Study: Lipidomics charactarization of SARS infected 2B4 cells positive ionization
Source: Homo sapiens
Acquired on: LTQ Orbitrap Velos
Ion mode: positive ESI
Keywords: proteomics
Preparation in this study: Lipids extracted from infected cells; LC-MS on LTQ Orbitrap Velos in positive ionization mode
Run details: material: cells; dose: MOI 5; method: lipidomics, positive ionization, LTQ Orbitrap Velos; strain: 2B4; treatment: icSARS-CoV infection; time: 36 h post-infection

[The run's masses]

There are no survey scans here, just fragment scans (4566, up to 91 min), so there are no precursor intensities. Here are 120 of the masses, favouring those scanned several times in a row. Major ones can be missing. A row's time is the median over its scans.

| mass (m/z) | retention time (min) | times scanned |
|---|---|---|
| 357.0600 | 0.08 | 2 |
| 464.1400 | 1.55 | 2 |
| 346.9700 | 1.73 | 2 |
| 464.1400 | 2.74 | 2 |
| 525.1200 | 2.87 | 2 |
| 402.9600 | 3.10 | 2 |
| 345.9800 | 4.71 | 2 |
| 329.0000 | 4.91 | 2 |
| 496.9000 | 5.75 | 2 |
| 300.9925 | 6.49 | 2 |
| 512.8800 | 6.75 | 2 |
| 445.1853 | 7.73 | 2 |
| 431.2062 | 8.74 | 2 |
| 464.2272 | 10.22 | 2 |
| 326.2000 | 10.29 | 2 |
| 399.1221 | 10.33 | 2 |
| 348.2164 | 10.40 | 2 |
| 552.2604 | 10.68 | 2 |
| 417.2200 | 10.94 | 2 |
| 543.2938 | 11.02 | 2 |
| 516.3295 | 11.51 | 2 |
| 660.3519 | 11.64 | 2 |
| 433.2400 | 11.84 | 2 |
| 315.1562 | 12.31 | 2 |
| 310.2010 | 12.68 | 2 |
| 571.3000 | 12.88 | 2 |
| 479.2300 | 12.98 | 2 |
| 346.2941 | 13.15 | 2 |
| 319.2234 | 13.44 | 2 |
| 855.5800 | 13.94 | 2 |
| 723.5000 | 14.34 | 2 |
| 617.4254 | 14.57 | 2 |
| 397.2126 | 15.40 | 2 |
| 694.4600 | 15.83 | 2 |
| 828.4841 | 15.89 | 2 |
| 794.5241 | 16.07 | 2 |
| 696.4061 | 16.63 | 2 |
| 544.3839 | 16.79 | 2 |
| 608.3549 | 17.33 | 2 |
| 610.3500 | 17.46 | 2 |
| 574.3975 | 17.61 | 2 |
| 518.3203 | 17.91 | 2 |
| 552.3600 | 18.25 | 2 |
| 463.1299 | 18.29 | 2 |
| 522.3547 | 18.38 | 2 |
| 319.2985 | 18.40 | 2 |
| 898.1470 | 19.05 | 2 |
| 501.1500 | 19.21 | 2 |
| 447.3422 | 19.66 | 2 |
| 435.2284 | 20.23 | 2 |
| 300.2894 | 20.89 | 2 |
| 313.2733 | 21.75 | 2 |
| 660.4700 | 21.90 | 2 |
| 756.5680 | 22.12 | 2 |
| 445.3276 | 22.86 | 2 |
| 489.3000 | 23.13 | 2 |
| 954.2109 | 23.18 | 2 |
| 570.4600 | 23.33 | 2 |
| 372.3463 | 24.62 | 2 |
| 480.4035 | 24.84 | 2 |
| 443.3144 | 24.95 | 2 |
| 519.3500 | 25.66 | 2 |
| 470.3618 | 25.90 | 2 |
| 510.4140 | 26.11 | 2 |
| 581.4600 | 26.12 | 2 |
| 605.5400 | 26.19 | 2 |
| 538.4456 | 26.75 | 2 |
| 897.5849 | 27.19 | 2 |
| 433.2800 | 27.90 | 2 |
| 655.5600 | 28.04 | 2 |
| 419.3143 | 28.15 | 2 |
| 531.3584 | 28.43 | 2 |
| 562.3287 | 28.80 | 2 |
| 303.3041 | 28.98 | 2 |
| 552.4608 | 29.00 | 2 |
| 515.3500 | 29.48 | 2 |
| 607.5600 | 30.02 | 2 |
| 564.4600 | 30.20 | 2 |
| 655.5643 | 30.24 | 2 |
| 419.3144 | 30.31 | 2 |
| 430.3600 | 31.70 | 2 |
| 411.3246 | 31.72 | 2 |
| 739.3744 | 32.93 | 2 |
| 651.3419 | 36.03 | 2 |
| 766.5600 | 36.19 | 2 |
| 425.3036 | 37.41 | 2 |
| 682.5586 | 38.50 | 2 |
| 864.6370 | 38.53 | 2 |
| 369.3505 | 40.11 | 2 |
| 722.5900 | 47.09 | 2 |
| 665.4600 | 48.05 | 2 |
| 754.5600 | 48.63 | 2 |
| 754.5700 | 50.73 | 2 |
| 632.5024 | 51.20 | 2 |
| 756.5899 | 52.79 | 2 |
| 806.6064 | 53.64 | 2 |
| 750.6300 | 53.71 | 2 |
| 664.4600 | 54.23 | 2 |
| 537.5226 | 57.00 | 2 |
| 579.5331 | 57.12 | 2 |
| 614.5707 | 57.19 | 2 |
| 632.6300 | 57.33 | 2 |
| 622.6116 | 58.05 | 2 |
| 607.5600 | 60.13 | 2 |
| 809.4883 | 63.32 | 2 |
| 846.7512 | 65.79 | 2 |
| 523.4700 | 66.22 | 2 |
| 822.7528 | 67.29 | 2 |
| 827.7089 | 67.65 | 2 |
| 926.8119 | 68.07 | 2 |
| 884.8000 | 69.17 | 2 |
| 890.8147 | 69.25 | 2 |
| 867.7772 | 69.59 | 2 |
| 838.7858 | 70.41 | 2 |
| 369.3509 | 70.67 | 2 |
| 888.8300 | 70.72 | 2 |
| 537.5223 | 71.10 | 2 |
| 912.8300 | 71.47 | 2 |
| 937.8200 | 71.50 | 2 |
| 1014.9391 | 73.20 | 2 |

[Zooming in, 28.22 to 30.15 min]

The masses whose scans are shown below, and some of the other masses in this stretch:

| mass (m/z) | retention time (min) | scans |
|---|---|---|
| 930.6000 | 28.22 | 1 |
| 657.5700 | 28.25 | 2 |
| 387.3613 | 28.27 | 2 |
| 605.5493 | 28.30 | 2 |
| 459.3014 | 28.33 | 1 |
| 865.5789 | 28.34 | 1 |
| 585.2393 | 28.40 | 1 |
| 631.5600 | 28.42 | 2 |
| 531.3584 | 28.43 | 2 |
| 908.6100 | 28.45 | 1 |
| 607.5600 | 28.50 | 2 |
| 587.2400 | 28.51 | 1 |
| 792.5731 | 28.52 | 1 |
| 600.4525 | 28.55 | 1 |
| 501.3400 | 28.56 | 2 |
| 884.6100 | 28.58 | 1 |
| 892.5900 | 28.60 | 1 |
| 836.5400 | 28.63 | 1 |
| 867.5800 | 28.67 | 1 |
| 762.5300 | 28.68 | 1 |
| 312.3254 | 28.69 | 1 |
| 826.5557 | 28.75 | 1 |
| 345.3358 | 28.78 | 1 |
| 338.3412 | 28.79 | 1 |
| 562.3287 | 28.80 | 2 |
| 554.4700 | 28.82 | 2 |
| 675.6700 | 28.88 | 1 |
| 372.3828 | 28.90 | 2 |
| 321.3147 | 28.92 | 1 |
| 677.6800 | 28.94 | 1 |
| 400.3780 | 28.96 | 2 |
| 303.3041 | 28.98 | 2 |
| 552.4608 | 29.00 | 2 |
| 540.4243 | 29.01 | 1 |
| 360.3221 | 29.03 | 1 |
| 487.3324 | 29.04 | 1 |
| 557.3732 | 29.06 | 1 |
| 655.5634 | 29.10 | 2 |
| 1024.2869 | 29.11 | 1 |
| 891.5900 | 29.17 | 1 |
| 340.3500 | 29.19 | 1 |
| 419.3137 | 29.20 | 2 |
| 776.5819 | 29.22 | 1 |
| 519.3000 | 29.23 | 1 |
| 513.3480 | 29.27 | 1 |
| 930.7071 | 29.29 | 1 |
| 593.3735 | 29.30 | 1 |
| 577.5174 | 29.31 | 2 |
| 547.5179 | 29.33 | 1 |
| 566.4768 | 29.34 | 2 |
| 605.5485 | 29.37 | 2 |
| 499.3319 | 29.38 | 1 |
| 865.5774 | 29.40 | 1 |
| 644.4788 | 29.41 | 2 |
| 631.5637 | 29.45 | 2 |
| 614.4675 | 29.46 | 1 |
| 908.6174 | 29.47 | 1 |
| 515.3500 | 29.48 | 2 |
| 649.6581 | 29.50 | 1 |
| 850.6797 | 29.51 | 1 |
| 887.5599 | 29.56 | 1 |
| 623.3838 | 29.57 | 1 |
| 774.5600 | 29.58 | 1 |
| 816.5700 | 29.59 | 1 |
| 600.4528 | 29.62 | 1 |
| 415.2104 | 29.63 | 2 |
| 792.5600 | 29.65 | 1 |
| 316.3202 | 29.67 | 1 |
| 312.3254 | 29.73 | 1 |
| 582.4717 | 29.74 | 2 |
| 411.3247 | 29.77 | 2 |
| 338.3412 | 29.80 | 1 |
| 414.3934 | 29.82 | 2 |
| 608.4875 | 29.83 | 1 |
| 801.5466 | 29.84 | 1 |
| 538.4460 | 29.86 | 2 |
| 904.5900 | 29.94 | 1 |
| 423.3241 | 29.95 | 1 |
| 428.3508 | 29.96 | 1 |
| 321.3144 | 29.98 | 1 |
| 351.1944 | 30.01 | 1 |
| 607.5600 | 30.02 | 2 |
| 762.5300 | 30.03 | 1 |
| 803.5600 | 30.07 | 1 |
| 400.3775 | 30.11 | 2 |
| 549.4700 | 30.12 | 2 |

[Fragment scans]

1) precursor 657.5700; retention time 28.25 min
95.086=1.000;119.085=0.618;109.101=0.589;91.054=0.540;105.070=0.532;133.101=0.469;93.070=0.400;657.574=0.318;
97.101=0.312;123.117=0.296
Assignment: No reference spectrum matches. Formula candidates: C45H73N2O+ 0.20. By mass alone: 133.101 C10H13+, 123.117 C9H15+, 119.085 C9H11+, 109.101 C8H13+, 105.070 C8H9+, 97.101 C7H13+, 95.086 C7H11+, 93.070 C7H9+, 91.054 C7H7+. Commonly read as 91.054 (benzyl or tropylium), though other structures fit.

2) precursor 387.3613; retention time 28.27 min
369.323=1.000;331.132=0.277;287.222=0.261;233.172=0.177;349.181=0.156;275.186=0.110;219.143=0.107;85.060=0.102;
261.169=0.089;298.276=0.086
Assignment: Ion formula probably C27H47O+. This scan alone may not settle the call. Some main peaks are unassigned, so the spectrum may be mixed.

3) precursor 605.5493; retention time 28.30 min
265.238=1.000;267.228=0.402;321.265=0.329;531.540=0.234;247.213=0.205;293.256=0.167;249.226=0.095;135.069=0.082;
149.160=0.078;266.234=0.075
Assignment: Ion formula C39H73O4+; adduct and structure open. This scan alone may not settle the call. Some main peaks are unassigned, so the spectrum may be mixed.

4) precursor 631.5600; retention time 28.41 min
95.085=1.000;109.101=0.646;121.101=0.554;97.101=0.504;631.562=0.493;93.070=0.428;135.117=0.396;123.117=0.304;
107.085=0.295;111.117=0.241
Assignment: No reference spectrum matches. Formula candidates: C36H75N2O6+ 0.66. If C36H75N2O6+: fragments: 135.117 C10H15+, 123.117 C9H15+, 121.101 C9H13+, 111.117 C8H15+, 109.101 C8H13+, 107.085 C8H11+, 97.101 C7H13+, 95.085 C7H11+, 93.070 C7H9+.

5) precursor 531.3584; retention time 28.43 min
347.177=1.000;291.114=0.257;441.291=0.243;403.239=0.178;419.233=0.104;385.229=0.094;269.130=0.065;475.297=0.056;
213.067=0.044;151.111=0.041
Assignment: C32H52O4P+; most likely C32H51O4P as [M+H]+. No structure assigned. Class: Benzene and substituted derivatives.
Possible structures for C32H51O4P [M+H]+ (probability): 0.15 CC(C)(C)c1ccc(OP(OCCCCO)Oc2ccc(C(C)(C)C)cc2C(C)(C)C)c(C(C)(C)C)c1 (in silico) | 0.85 other
Peak assignments: 151.111 C10H15O+ | 213.067 C10H14O3P+ | 269.130 C14H22O3P+ | 291.114 C16H20O3P+ | 347.177 C20H28O3P+ | 403.239 C24H36O3P+ | 419.233 C24H36O4P+ | 475.297 C28H44O4P+ (C4H8 lost)

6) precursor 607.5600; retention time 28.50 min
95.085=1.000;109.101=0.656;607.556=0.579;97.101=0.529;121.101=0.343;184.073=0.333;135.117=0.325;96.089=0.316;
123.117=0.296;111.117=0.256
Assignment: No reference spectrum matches. No confident formula. By mass alone: 135.117 C10H15+, 123.117 C9H15+, 121.101 C9H13+, 111.117 C8H15+, 109.101 C8H13+, 97.101 C7H13+, 95.085 C7H11+.

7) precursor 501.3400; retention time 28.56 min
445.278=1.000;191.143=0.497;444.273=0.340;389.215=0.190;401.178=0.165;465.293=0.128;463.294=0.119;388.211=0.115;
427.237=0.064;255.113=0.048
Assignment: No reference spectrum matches. Formula candidates: C27H49O8+ 0.34. Losses from the precursor: C4H8 to 445.278.

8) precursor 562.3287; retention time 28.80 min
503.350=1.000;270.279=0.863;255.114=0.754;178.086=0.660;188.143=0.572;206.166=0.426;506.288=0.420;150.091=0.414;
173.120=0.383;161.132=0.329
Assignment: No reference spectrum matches. Formula candidates: C30H48N3O5S+ 0.11. By mass alone: 161.132 C12H17+, 150.091 C9H12NO+.

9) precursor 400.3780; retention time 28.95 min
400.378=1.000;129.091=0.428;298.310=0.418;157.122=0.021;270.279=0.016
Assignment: Ion formula probably C24H50NO3+.
Peak assignments: 129.091 C7H13O2+ | 157.122 C9H17O2+ | 298.310 C19H40NO+ | 400.378 C24H50NO3+ precursor

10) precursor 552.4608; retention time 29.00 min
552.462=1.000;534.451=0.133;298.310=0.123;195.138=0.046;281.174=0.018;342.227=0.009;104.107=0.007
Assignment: Ion formula probably C33H62NO5+. This scan alone may not settle the call.
Peak assignments: 104.107 C5H14NO+ | 195.138 C12H19O2+ | 281.174 C16H25O4+ | 298.310 C19H40NO+ | 342.227 C18H32NO5+ | 534.451 C33H60NO4+ (H2O lost) | 552.462 C33H62NO5+ precursor

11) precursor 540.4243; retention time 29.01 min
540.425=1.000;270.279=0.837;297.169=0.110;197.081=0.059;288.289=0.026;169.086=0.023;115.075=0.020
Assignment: Ion formula probably C31H58NO6+. This scan alone may not settle the call.
Peak assignments: 197.081 C10H13O4+ | 270.279 C17H36NO+ | 297.169 C16H25O5+ | 540.425 C31H58NO6+ precursor

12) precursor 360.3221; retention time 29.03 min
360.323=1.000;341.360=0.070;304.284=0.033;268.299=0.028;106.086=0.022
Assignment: Ion formula probably C22H43NNaO+. Another ion of the same compound would help confirm this.

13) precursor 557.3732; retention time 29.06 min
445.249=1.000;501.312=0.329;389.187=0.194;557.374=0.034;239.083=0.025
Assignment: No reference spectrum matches. Formula candidates: C36H49N2O3+ 0.36. Losses from the precursor: C4H8 to 501.312.

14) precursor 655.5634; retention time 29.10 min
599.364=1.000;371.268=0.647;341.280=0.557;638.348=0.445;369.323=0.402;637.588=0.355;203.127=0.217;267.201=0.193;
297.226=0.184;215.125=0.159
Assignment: Ion formula C43H75O4+; adduct and structure open. This scan alone may not settle the call. Some main peaks are unassigned, so the spectrum may be mixed.

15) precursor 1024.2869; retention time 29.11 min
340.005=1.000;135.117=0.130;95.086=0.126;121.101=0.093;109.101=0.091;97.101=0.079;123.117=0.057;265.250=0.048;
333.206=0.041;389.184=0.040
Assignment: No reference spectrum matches. No confident formula. By mass alone: 135.117 C10H15+, 123.117 C9H15+, 121.101 C9H13+, 109.101 C8H13+, 97.101 C7H13+, 95.086 C7H11+.

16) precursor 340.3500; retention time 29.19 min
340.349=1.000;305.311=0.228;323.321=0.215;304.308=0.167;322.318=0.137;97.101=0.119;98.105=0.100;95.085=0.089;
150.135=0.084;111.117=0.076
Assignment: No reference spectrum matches. No confident formula. By mass alone: 111.117 C8H15+, 97.101 C7H13+, 95.085 C7H11+.

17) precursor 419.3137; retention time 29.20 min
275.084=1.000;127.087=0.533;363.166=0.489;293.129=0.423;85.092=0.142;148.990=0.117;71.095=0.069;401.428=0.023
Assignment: Ion formula C26H43O4+; adduct and structure open. This scan alone may not settle the call. Some main peaks are unassigned, so the spectrum may be mixed.

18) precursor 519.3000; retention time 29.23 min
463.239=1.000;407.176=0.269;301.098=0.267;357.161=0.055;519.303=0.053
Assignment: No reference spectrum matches. Formula candidates: C35H39N2O2+ 0.35; C33H44O3P+ 0.20. Losses from the precursor: C4H8 to 463.239.

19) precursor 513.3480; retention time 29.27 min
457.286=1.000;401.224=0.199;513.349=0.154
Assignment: Ion formula probably C32H50O3P+.
Possible structures for C32H49O3P [M+H]+ (probability): 0.12 CC(C)COp1oc2c(C(C)(C)C)cc(C(C)(C)C)cc2c2cc(C(C)(C)C)cc(C(C)(C)C)c2o1 | 0.08 CCCCOp1oc2c(C(C)(C)C)cc(C(C)(C)C)cc2c2cc(C(C)(C)C)cc(C(C)(C)C)c2o1 (in silico) | 0.04 CC(C)COp1oc2c(CC(C)C)cc(CC(C)C)cc2c2cc(CC(C)C)cc(CC(C)C)c2o1 | 0.76 other
Peak assignments: 401.224 C24H34O3P+ | 457.286 C28H42O3P+ (C4H8 lost) | 513.349 C32H50O3P+ precursor

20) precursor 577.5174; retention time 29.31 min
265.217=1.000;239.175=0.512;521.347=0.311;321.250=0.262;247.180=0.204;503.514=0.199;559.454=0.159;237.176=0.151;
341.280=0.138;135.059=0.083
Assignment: Ion formula C37H69O4+; adduct and structure open. This scan alone may not settle the call.

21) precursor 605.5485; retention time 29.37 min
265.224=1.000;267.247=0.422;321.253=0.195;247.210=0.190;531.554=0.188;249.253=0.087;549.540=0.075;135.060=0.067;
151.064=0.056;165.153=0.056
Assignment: Ion formula C39H73O4+; adduct and structure open. This scan alone may not settle the call. Some main peaks are unassigned, so the spectrum may be mixed.

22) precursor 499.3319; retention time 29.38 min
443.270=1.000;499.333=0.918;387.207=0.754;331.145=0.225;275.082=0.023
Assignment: Ion formula probably C31H48O3P+. Class: Benzene and substituted derivatives.
Peak assignments: 331.145 C19H24O3P+ | 387.207 C23H32O3P+ | 443.270 C27H40O3P+ (C4H8 lost) | 499.333 C31H48O3P+ precursor

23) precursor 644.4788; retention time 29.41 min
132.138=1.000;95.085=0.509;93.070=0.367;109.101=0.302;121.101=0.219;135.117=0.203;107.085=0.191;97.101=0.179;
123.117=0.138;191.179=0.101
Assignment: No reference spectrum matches. Formula candidates: C39H67NO4P+ 0.18. By mass alone: 135.117 C10H15+, 132.138 C7H18NO+, 123.117 C9H15+, 121.101 C9H13+, 109.101 C8H13+, 107.085 C8H11+, 97.101 C7H13+, 95.085 C7H11+, 93.070 C7H9+.

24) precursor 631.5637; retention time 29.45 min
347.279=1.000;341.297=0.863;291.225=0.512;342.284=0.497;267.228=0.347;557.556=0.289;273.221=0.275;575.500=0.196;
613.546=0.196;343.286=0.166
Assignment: Ion formula C41H75O4+; adduct and structure open. This scan alone may not settle the call. Some main peaks are unassigned, so the spectrum may be mixed.

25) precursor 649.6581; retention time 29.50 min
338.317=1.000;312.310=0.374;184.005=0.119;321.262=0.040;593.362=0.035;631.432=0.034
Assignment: Ion formula probably C42H85N2O2+. This scan alone may not settle the call.

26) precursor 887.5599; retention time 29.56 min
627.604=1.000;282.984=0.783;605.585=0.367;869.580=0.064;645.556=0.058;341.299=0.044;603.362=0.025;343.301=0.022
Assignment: C45H85NaO13P+; most likely C45H85O13P as [M+Na]+. No structure assigned. Class: Glycerophospholipids. This scan alone may not settle the call.

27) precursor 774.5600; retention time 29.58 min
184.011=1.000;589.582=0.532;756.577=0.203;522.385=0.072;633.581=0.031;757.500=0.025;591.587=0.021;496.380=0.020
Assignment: Ion formula probably C42H81NO9P+. Some main peaks are unassigned, so the spectrum may be mixed.

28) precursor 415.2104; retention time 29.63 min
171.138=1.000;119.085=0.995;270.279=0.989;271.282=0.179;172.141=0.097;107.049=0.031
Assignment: Ion formula probably C24H31O6+. This scan alone may not settle the call.
Possible structures for C24H30O6 [M+H]+ (probability): 0.13 Dimethyldibenzylidene sorbitol, Cc1ccc(C2OC3COC(c4ccc(C)c(C)c4)OC3C(C(O)CO)O2)cc1C | 0.06 CCc1ccc(C2OC3COC(c4ccc(CC)cc4)OC3C(C(O)CO)O2)cc1 | 0.81 other
Peak assignments: 119.085 C9H11+ | 171.138 C10H19O2+

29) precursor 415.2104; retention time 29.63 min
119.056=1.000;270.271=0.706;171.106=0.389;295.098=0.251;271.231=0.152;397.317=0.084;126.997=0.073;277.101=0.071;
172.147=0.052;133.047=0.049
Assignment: Ion formula probably C24H31O6+. This scan alone may not settle the call.

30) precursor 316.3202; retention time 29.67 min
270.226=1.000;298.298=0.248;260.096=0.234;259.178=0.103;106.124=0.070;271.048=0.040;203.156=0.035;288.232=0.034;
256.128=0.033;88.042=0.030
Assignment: Ion formula probably C19H42NO2+. Some main peaks are unassigned, so the spectrum may be mixed.

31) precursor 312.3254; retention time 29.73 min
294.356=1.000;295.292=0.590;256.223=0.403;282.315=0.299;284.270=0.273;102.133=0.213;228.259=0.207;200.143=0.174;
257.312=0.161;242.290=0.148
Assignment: Ion formula probably C20H42NO+.

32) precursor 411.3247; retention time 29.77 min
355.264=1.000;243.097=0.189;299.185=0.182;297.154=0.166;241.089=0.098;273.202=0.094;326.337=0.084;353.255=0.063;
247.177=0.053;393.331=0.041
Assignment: C28H43O2+; most likely C28H42O2 as [M+H]+. No structure assigned. This scan alone may not settle the call.
Possible structures for C28H42O2 [M+H]+ (probability): 0.19 2,6-ditert-butyl-4-(3,5-ditert-butyl-4-hydroxyphenyl)phenol, CC(C)(C)c1cc(-c2cc(C(C)(C)C)c(O)c(C(C)(C)C)c2)cc(C(C)(C)C)c1O | 0.06 CC(C)(C)C1=CC(C(C)(C)C)C=C(C2=CC(C(C)(C)C)C=C(C(C)(C)C)C2=O)C1=O | 0.75 other
Peak assignments: 355.264 C24H35O2+ (C4H8 lost)

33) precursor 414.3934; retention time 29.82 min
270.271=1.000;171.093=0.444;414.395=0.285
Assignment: Ion formula probably C25H52NO3+. This scan alone may not settle the call. Some main peaks are unassigned, so the spectrum may be mixed.

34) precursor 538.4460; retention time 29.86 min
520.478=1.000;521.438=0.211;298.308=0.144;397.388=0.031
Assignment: Ion formula probably C32H60NO5+. This scan alone may not settle the call. Some main peaks are unassigned, so the spectrum may be mixed.

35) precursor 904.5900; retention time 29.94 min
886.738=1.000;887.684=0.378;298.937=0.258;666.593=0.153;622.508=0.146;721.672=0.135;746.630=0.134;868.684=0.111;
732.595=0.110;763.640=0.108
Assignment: Ion formula probably C47H87NO13P+. Some main peaks are unassigned, so the spectrum may be mixed.

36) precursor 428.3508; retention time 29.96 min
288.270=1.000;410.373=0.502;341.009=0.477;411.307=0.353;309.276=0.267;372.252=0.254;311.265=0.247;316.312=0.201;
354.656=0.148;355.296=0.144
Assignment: Ion formula probably C28H46NO2+. This scan alone may not settle the call. Some main peaks are unassigned, so the spectrum may be mixed.

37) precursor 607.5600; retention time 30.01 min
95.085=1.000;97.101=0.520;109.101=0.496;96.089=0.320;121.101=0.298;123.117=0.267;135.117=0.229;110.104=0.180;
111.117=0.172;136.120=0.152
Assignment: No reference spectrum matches. No confident formula. By mass alone: 135.117 C10H15+, 123.117 C9H15+, 121.101 C9H13+, 111.117 C8H15+, 109.101 C8H13+, 97.101 C7H13+, 95.085 C7H11+.

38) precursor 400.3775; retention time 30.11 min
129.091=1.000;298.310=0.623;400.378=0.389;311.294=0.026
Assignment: Ion formula probably C24H50NO3+.
Peak assignments: 129.091 C7H13O2+ | 298.310 C19H40NO+ | 400.378 C24H50NO3+ precursor

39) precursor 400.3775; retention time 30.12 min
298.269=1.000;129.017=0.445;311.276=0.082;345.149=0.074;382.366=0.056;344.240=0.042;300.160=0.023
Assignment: Ion formula probably C24H50NO3+. Some main peaks are unassigned, so the spectrum may be mixed.

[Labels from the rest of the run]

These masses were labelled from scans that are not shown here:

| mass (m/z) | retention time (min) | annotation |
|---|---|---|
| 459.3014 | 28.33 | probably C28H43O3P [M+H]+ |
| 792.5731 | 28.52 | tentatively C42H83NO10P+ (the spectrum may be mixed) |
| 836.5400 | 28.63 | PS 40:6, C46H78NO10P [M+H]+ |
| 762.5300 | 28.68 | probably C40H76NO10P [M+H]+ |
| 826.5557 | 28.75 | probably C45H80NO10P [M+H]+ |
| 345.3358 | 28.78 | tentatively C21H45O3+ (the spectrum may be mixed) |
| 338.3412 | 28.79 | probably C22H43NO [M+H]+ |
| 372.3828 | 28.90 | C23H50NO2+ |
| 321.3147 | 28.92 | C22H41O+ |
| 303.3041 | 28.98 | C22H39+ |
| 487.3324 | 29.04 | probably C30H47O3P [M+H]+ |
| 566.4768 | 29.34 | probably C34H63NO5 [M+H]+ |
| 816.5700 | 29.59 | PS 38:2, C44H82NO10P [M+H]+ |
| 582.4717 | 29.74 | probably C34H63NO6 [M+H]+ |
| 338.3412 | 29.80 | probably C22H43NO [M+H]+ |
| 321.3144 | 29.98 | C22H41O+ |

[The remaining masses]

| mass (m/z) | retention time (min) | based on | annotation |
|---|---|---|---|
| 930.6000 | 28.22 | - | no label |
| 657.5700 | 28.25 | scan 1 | no label |
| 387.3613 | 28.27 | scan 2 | tentatively C27H47O+ (the spectrum may be mixed) |
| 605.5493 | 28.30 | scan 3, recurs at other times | probably C39H73O4+ (the spectrum may be mixed) (perhaps background, or a peak's tail) |
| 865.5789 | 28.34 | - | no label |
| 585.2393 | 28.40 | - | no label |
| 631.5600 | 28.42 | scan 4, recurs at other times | no label (perhaps background, or a peak's tail) |
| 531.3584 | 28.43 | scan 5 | probably C32H51O4P [M+H]+ |
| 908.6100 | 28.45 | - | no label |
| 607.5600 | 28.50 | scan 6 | no label |
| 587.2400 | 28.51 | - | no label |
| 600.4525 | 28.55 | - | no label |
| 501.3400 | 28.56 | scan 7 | no label |
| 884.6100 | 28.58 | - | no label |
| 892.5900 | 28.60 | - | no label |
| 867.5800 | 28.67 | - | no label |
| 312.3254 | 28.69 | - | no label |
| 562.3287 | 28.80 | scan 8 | no label |
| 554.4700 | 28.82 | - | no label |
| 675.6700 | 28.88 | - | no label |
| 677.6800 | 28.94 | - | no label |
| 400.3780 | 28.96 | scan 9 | tentatively C24H50NO3+ |
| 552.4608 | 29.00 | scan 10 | tentatively C33H62NO5+ |
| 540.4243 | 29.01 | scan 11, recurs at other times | tentatively C31H58NO6+ (perhaps background, or a peak's tail) |
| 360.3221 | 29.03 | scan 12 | tentatively C22H43NNaO+ |
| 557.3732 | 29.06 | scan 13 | no label |
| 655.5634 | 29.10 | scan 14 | probably C43H75O4+ (the spectrum may be mixed) |
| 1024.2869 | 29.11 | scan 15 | no label |
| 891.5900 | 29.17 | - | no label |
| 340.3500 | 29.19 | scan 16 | no label |
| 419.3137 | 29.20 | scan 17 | probably C26H43O4+ (the spectrum may be mixed) |
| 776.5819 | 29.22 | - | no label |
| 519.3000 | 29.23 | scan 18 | no label |
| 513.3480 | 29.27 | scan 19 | tentatively C32H50O3P+ |
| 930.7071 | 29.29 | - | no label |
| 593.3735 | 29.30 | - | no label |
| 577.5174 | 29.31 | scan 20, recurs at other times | probably C37H69O4+ (perhaps background, or a peak's tail) |
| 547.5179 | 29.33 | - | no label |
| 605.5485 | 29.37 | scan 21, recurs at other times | probably C39H73O4+ (the spectrum may be mixed) (perhaps background, or a peak's tail) |
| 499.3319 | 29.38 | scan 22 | tentatively C31H48O3P+ |
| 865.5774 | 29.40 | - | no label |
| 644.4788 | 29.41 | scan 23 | no label |
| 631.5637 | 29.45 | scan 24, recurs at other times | probably C41H75O4+ (the spectrum may be mixed) (perhaps background, or a peak's tail) |
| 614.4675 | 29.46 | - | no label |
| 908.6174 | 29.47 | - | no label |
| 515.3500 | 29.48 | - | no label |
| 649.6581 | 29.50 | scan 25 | tentatively C42H85N2O2+ |
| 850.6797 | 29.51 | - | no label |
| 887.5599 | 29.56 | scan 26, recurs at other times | probably C45H85O13P [M+Na]+ (perhaps background, or a peak's tail) |
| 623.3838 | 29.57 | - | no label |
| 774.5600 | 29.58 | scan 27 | tentatively C42H81NO9P+ (the spectrum may be mixed) |
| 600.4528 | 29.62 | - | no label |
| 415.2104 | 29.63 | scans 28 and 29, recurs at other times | tentatively C24H31O6+ (perhaps background, or a peak's tail) |
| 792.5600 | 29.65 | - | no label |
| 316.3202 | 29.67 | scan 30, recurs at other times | tentatively C19H42NO2+ (the spectrum may be mixed) (perhaps background, or a peak's tail) |
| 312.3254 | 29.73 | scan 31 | tentatively C20H42NO+ |
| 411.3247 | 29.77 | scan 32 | probably C28H42O2 [M+H]+ |
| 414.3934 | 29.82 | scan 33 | tentatively C25H52NO3+ (the spectrum may be mixed) |
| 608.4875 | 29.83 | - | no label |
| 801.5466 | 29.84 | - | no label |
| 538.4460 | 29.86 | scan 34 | tentatively C32H60NO5+ (the spectrum may be mixed) |
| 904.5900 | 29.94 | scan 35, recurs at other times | tentatively C47H87NO13P+ (the spectrum may be mixed) (perhaps background, or a peak's tail) |
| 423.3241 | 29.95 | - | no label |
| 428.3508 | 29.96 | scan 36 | tentatively C28H46NO2+ (the spectrum may be mixed) |
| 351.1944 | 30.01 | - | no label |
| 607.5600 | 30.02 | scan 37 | no label |
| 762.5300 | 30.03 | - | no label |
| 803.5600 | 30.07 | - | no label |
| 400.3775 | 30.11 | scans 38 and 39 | tentatively C24H50NO3+ |
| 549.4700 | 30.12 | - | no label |